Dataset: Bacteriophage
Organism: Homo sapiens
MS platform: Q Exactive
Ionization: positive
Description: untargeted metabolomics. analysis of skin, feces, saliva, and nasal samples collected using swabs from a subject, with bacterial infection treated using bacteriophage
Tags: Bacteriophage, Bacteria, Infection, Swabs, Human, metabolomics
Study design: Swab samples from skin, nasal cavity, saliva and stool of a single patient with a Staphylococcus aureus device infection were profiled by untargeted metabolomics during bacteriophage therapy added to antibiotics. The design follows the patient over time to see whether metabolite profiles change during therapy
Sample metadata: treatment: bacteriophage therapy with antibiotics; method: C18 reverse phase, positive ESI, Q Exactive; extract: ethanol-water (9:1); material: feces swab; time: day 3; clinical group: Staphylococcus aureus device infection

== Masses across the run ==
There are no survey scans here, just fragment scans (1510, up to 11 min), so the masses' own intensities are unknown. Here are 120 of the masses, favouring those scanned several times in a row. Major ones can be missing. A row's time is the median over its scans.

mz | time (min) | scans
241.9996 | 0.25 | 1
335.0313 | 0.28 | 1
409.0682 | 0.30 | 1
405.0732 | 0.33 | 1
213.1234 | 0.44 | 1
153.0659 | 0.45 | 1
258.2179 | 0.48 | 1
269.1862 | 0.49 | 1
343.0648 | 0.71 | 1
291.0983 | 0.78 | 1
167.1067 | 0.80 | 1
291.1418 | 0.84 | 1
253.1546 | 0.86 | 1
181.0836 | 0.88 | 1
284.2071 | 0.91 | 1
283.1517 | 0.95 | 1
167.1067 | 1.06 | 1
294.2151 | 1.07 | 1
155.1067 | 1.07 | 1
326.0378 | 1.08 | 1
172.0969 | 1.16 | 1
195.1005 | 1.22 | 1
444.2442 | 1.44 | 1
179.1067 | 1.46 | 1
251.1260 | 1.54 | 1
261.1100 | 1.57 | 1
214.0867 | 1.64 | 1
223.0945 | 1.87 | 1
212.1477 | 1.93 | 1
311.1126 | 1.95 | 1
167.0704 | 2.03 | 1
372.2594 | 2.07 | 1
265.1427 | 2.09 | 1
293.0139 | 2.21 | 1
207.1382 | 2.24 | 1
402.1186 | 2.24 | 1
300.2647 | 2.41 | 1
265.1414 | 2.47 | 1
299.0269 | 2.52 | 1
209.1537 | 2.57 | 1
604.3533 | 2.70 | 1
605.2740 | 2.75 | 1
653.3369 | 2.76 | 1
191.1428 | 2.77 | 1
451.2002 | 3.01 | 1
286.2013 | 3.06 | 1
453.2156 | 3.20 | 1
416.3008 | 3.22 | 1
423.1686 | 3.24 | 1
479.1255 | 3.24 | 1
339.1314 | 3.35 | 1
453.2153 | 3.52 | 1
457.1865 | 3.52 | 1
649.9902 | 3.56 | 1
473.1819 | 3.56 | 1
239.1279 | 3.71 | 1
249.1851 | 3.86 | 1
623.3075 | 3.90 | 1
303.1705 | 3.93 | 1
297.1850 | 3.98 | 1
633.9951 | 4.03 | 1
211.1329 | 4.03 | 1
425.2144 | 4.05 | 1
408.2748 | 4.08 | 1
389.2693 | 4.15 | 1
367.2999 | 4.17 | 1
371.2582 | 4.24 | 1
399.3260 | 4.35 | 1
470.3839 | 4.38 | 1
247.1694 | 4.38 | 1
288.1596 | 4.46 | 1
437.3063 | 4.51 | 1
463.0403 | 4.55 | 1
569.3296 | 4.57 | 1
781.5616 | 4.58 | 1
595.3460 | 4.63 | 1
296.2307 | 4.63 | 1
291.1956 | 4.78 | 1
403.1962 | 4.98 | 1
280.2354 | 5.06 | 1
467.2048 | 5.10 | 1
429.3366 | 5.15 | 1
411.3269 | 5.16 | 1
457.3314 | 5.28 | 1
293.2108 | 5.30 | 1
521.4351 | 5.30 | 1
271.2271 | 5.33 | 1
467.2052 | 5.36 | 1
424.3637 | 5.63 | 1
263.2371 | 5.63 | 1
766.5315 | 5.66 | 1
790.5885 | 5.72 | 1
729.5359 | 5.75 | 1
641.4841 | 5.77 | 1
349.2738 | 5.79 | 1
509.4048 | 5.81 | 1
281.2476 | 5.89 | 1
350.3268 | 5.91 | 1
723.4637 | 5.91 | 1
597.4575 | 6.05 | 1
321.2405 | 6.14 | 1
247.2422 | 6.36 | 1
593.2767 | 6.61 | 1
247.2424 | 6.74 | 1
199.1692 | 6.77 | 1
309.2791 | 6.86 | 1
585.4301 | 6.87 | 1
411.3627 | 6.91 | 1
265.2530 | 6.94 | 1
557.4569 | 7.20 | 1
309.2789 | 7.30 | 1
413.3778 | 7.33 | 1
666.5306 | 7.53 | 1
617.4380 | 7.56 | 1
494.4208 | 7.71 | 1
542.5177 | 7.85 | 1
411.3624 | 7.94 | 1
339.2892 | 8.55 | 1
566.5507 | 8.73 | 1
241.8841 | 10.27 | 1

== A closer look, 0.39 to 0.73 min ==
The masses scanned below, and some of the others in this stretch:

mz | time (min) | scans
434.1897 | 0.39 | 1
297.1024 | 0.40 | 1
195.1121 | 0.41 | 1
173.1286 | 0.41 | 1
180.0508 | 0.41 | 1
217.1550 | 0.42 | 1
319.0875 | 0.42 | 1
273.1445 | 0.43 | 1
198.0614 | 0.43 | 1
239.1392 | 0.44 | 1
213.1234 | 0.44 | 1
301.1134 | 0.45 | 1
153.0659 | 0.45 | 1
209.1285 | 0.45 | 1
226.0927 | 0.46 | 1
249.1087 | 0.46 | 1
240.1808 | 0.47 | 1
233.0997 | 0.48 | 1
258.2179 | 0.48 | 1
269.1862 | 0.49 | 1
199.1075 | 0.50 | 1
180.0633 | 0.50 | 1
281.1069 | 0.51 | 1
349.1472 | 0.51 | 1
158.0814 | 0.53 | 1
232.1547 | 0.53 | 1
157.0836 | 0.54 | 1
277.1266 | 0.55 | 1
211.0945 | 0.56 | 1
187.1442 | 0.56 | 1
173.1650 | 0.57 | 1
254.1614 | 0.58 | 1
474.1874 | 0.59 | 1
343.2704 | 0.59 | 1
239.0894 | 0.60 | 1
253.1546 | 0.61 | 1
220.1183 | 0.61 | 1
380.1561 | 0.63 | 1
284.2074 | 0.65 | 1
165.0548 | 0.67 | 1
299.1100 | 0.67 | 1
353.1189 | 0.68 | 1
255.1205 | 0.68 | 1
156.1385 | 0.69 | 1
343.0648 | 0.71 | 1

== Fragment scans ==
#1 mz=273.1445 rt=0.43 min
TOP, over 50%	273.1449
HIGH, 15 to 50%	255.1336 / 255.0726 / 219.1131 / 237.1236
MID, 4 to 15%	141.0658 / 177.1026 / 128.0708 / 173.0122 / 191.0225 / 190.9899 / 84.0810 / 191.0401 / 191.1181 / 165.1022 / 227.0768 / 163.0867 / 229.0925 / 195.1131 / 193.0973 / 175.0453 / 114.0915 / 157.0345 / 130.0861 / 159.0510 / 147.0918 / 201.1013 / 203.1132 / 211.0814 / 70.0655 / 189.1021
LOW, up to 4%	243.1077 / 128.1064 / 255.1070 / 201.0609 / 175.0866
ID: Tentative composition C12H21N2O5+. A better scan would help confirm this. Confidence 0.78.
Peaks:
  70.0655: C4H8N+
  84.0810: C5H10N+
  114.0915: C6H12NO+
  128.0708: C6H10NO2+
  128.1064: C7H14NO+
  130.0861: C6H12NO2+
  141.0658: C6H9N2O2+
  147.0918: C9H11N2+
  163.0867: C9H11N2O+
  165.1022: C9H13N2O+
  175.0866: C10H11N2O+
  177.1026: C10H13N2O+
  189.1021: C11H13N2O+
  191.1181: C11H15N2O+
  193.0973: C10H13N2O2+
  195.1131: C10H15N2O2+ (loss of C2H6O3)
  219.1131: C12H15N2O2+ (loss of 3 H2O)
  237.1236: C12H17N2O3+ (loss of 2 H2O)
  255.1336: C12H19N2O4+ (loss of H2O)
  273.1449: precursor
Structure candidates for C12H20N2O5 [M+H]+, most likely first:
  CC(O)C(O)Cc1cnc(C(O)C(O)C(C)O)cn1, p=5%
  CC(O)C(O)Cc1cncc(C(O)C(O)C(C)O)n1, p=4%
  1-[5-(4,4-dihydroxybutyl)pyrazin-2-yl]butane-1,2,3-triol, CC(O)C(O)C(O)c1cnc(CCCC(O)O)cn1, p=3%
  none of these, p=88%

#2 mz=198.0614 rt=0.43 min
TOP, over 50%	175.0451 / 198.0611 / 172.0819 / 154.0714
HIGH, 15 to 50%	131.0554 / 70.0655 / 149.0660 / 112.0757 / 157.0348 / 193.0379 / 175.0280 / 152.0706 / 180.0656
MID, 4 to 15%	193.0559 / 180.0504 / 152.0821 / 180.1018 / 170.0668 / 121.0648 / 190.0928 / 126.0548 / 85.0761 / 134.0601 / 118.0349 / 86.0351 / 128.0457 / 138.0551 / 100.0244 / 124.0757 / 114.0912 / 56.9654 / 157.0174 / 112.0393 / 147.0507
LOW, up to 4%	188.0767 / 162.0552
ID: Losses from the precursor: H2O to 180.0504, CO2 to 154.0714. Small ions: 126.0548 C6H8NO2+.

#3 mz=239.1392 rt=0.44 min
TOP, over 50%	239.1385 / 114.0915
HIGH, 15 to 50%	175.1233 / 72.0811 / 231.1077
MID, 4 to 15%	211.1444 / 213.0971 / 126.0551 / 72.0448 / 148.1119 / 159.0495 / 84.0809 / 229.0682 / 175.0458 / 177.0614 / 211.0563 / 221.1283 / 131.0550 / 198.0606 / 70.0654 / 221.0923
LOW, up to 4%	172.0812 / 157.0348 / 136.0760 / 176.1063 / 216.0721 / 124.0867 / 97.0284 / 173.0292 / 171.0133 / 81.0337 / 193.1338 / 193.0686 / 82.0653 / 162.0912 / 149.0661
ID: Ion C12H19N2O3+, likely [M+H]+ of C12H18N2O3; structure open. Confidence 0.76.
Peaks:
  70.0654: C4H8N+
  72.0448: C3H6NO+
  72.0811: C4H10N+
  84.0809: C5H10N+
  114.0915: C6H12NO+
  126.0551: C6H8NO2+
  148.1119: C10H14N+ (loss of C2H5NO3)
  175.1233: C11H15N2+ (loss of CH2O2 + H2O)
  211.1444: C11H19N2O2+ (loss of CO)
  221.1283: C12H17N2O2+ (loss of H2O)
  239.1385: precursor

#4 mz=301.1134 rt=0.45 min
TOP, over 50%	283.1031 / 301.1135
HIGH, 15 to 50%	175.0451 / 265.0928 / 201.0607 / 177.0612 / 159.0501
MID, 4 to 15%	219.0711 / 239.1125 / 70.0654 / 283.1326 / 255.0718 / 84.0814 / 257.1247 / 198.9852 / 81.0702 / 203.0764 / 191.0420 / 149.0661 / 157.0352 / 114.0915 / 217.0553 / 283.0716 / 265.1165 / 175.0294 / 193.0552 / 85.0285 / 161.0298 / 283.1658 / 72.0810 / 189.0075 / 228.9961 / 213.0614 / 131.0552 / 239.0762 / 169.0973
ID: Losses from the precursor: H2O to 283.1031, 2 H2O to 265.0928, CO2 to 257.1247, C2H6O to 255.0718. Small ions: 169.0973 C8H13N2O2+, 114.0915 C6H12NO+, 85.0285 C4H5O2+, 81.0702 C6H9+, 72.0810 C4H10N+, 70.0654 C4H8N+.

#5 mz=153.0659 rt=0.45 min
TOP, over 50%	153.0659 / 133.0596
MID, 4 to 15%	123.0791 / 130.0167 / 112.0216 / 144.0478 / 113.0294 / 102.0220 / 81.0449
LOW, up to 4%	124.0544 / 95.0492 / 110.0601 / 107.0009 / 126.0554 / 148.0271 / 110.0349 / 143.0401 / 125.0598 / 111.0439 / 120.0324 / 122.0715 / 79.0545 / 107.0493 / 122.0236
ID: Ion C7H9N2O2+, likely [M+H]+ of C7H8N2O2; structure open.

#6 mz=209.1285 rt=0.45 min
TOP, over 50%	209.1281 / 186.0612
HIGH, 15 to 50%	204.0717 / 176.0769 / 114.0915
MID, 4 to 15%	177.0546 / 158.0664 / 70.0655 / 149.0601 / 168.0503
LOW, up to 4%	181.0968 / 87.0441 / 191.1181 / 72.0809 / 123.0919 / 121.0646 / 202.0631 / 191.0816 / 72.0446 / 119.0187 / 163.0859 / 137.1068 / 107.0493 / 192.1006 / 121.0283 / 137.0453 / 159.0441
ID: Tentative composition C11H17N2O2+. Some main peaks are unassigned, so the spectrum may be mixed.

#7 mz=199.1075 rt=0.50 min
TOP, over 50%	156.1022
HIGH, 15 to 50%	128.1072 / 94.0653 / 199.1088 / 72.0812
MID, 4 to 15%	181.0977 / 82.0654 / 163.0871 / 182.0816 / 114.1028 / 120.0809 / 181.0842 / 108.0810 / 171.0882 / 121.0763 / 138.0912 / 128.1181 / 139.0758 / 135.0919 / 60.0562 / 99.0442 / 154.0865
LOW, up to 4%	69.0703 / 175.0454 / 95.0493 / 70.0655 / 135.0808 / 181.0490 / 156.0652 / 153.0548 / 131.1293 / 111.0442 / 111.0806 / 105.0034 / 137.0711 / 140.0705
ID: Ion formula C9H15N2O3+; adduct and structure open. Confidence 1.00.
Peaks:
  72.0812: C4H10N+
  82.0654: C5H8N+
  94.0653: C6H8N+
  99.0442: C5H7O2+
  108.0810: C7H10N+ (loss of C2H5NO3)
  120.0809: C8H10N+ (loss of CH5NO3)
  121.0763: C7H9N2+ (loss of C2H6O3)
  128.1072: C7H14NO+ (loss of C2HNO2)
  135.0919: C8H11N2+ (loss of CH2O2 + H2O)
  138.0912: C8H12NO+ (loss of CH3NO2)
  139.0758: C8H11O2+ (loss of CH4N2O)
  154.0865: C8H12NO2+ (loss of CH3NO)
  156.1022: C8H14NO2+ (loss of HNCO)
  163.0871: C9H11N2O+ (loss of 2 H2O)
  181.0977: C9H13N2O2+ (loss of H2O)
  182.0816: C9H12NO3+ (loss of NH3)
  199.1088: precursor

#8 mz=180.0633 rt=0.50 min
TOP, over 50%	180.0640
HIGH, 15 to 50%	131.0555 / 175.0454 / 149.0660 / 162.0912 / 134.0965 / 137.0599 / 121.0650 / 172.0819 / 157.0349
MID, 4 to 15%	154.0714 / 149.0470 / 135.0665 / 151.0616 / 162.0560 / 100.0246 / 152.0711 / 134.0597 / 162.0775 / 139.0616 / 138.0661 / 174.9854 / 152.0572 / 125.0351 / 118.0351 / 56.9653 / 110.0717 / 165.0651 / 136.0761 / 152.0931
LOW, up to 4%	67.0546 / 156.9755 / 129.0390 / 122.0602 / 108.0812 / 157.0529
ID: Ion formula C7H11NNaO3+; adduct and structure open. This ion alone may not settle the call.

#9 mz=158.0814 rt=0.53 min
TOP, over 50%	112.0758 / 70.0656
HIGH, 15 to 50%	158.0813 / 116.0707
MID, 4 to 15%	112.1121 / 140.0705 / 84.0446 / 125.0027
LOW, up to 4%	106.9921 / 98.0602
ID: [M+H]+ of C7H11NO3, probably N-acetylproline, CC(=O)N1CCCC1C(=O)O. Confidence 0.82.
Peaks:
  70.0656: C4H8N+ pyrrolinium (proline/pyrrolidine immonium)
  84.0446: C4H6NO+ (loss of C3H6O2)
  112.0758: C6H10NO+ (loss of CH2O2)
  116.0707: C5H10NO2+ (loss of C2H2O)
  140.0705: C7H10NO2+ (loss of H2O)
  158.0813: precursor
Structure candidates for C7H11NO3 [M+H]+, most likely first:
  N-acetylproline, CC(=O)N1CCCC1C(=O)O, p=82%
  none of these, p=18%

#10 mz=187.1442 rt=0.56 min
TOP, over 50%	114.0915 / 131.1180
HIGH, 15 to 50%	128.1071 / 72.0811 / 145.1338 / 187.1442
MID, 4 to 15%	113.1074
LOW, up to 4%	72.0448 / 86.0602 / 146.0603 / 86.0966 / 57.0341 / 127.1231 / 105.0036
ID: Ion C9H19N2O2+, likely [M+H]+ of C9H18N2O2; structure open. Confidence 0.99. Class: Carboxylic acids and derivatives.
Peaks:
  72.0811: C4H10N+
  113.1074: C6H13N2+ (loss of C3H6O2)
  114.0915: C6H12NO+ (loss of C3H7NO)
  128.1071: C7H14NO+ (loss of C2H5NO)
  131.1180: C6H15N2O+ (loss of C3H4O)
  145.1338: C7H17N2O+ (loss of C2H2O)
  187.1442: precursor
Structure candidates for C9H18N2O2 [M+H]+, most likely first:
  N-(4-acetamidobutyl)propanamide, CCC(=O)NCCCCNC(C)=O (in silico), p=23%
  none of these, p=77%

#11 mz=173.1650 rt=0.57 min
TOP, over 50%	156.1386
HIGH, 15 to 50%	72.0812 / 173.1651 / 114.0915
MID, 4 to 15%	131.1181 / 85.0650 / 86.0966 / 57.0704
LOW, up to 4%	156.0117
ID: Ion C9H21N2O+, likely [M+H]+ of C9H20N2O; structure open. Confidence 0.98. Class: Carboximidic acids and derivatives.
Peaks:
  57.0704: C4H9+
  72.0812: C4H10N+
  85.0650: C5H9O+ (loss of C4H12N2)
  86.0966: C5H12N+ (loss of C4H9NO)
  114.0915: C6H12NO+ (loss of C3H9N)
  131.1181: C6H15N2O+ (loss of C3H6)
  156.1386: C9H18NO+ (loss of NH3)
  173.1651: precursor

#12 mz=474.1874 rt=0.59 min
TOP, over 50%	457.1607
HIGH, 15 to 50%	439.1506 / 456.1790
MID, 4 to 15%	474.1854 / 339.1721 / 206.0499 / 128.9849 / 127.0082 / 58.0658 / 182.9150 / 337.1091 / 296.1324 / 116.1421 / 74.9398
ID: Tentative composition C23H28N3O8+. Confidence 0.80.
Peaks:
  58.0658: C3H8N+
  439.1506: C23H23N2O7+ (loss of H2O + NH3)
  457.1607: C23H25N2O8+ (loss of NH3)
  474.1854: precursor

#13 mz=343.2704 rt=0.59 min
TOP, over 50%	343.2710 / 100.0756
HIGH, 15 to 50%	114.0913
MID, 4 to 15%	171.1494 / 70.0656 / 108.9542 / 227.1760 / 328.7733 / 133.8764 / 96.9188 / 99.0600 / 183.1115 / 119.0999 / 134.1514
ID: Small ions: 171.1494 C9H19N2O+, 114.0913 C6H12NO+, 100.0756 C5H10NO+, 70.0656 C4H8N+. Candidate ion formulas, none certain: C17H35N4O3+, score 0.44.

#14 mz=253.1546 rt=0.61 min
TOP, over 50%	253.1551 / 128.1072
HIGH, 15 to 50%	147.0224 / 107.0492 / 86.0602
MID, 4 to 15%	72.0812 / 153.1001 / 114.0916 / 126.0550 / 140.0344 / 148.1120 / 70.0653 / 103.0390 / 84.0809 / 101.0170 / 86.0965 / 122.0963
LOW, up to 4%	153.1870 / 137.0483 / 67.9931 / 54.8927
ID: [M+H]+ of C13H20N2O3; best candidate, uncertain: N-(4-aminobutyl)-3-(3,4-dihydroxyphenyl)propanimidic acid, NCCCCNC(=O)CCc1ccc(O)c(O)c1. A better scan would help confirm this. Confidence 0.61.
Peaks:
  70.0653: C4H8N+
  72.0812: C4H10N+
  84.0809: C5H10N+
  86.0602: C4H8NO+
  86.0965: C5H12N+
  103.0390: C4H7O3+
  107.0492: C7H7O+
  114.0916: C6H12NO+
  122.0963: C8H12N+
  126.0550: C6H8NO2+
  128.1072: C7H14NO+
  140.0344: C6H6NO3+
  148.1120: C10H14N+
  253.1551: precursor
Structure candidates for C13H20N2O3 [M+H]+, most likely first:
  N-(4-aminobutyl)-3-(3,4-dihydroxyphenyl)propanimidic acid, NCCCCNC(=O)CCc1ccc(O)c(O)c1, p=61%
  none of these, p=39%

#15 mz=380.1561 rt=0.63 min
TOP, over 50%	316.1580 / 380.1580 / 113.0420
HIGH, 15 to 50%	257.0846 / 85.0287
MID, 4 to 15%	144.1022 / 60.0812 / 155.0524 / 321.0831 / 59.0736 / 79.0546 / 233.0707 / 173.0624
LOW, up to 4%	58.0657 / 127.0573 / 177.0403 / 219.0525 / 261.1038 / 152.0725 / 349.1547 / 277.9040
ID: Small ions: 144.1022 C7H14NO2+, 85.0287 C4H5O2+, 79.0546 C6H7+, 60.0812 C3H10N+. Candidate ion formulas, none certain: C19H27ClN3OS+, score 0.26; C16H30NO5S2+, score 0.10.

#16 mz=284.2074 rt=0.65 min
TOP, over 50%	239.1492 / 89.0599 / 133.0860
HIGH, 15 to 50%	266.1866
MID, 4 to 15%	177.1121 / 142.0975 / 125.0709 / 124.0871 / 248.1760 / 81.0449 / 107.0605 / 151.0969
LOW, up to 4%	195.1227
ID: Tentative composition C12H30NO6+. Confidence 0.65.
Peaks:
  89.0599: C4H9O2+
  133.0860: C6H13O3+
  151.0969: C6H15O4+
  239.1492: C10H23O6+ (loss of C2H7N)

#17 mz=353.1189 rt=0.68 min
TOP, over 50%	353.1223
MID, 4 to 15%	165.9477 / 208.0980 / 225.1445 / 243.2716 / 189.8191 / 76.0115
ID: Tentative composition C13H25N2O5S2+. A better scan would help confirm this.

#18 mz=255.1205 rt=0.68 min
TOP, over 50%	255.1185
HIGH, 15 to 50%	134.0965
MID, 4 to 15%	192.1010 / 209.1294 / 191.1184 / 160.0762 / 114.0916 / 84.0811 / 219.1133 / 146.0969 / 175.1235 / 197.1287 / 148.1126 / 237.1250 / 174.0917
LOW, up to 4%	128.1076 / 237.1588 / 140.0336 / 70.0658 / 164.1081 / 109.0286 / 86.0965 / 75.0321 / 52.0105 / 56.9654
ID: Small ions: 148.1126 C10H14N+, 146.0969 C10H12N+, 134.0965 C9H12N+, 114.0916 C6H12NO+, 86.0965 C5H12N+, 84.0811 C5H10N+.

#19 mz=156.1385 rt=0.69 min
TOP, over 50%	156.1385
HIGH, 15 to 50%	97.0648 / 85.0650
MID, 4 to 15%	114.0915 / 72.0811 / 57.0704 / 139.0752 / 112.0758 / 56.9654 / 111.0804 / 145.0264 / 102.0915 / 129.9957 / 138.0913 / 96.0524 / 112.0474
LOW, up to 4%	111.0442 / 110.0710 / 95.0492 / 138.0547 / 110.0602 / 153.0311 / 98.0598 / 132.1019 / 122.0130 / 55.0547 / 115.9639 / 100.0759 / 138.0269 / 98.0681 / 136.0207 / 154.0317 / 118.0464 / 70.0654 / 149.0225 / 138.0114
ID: Ion formula C9H18NO+; adduct and structure open. Confidence 1.00.
Peaks:
  55.0547: C4H7+
  57.0704: C4H9+ (loss of C5H9NO)
  70.0654: C4H8N+ (loss of C5H10O)
  72.0811: C4H10N+ (loss of C5H8O)
  85.0650: C5H9O+ (loss of C4H9N)
  97.0648: C6H9O+ (loss of C3H9N)
  98.0598: C5H8NO+ (loss of C4H10)
  100.0759: C5H10NO+ (loss of C4H8)
  102.0915: C5H12NO+ (loss of C4H6)
  111.0804: C7H11O+ (loss of C2H7N)
  112.0758: C6H10NO+ (loss of C3H8)
  114.0915: C6H12NO+ (loss of C3H6)
  156.1385: precursor

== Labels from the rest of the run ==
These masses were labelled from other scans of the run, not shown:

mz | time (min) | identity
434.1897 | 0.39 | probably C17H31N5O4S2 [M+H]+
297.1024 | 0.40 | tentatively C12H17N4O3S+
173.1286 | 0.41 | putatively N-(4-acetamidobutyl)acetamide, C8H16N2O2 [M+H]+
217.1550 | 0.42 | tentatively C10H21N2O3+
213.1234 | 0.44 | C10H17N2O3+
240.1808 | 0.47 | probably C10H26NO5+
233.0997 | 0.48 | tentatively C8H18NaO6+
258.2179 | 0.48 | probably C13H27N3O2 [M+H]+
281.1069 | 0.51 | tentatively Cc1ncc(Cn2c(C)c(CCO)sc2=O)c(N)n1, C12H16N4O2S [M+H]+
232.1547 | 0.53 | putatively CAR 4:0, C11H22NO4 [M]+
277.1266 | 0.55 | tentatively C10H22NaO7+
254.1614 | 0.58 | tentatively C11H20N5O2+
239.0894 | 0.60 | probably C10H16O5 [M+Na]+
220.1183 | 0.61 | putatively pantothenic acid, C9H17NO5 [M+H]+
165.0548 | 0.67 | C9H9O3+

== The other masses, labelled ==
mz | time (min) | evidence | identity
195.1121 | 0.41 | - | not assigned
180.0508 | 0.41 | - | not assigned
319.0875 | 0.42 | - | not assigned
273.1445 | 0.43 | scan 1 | tentatively C12H21N2O5+
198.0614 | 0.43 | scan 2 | not assigned
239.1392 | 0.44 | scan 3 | probably C12H18N2O3 [M+H]+
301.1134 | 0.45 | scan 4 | not assigned
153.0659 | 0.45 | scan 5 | probably C7H8N2O2 [M+H]+
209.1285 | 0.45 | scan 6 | tentatively C11H17N2O2+ (the spectrum may be mixed)
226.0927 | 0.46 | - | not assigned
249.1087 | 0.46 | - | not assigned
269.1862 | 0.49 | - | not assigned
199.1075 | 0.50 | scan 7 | C9H15N2O3+
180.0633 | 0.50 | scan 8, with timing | probably [M+Na]+ of the molecule that gives 158.0814 (likely N-acetylproline)
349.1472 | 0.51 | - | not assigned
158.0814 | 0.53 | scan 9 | likely N-acetylproline, C7H11NO3 [M+H]+
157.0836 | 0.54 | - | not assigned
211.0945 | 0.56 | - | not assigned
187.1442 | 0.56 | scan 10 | probably C9H18N2O2 [M+H]+
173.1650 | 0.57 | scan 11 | probably C9H20N2O [M+H]+
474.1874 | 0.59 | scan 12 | tentatively C23H28N3O8+
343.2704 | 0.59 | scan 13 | not assigned
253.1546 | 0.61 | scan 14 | tentatively N-(4-aminobutyl)-3-(3,4-dihydroxyphenyl)propanimidic acid, C13H20N2O3 [M+H]+
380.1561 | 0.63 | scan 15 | not assigned
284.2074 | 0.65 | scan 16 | tentatively C12H30NO6+
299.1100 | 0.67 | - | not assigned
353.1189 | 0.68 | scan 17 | tentatively C13H25N2O5S2+
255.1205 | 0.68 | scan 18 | not assigned
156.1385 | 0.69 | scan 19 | C9H18NO+
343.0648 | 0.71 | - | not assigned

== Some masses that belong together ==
- At 0.53 min, 2 masses probably come from one molecule, likely N-acetylproline (C7H11NO3): 158.0814 [M+H]+ and 180.0633 [M+Na]+.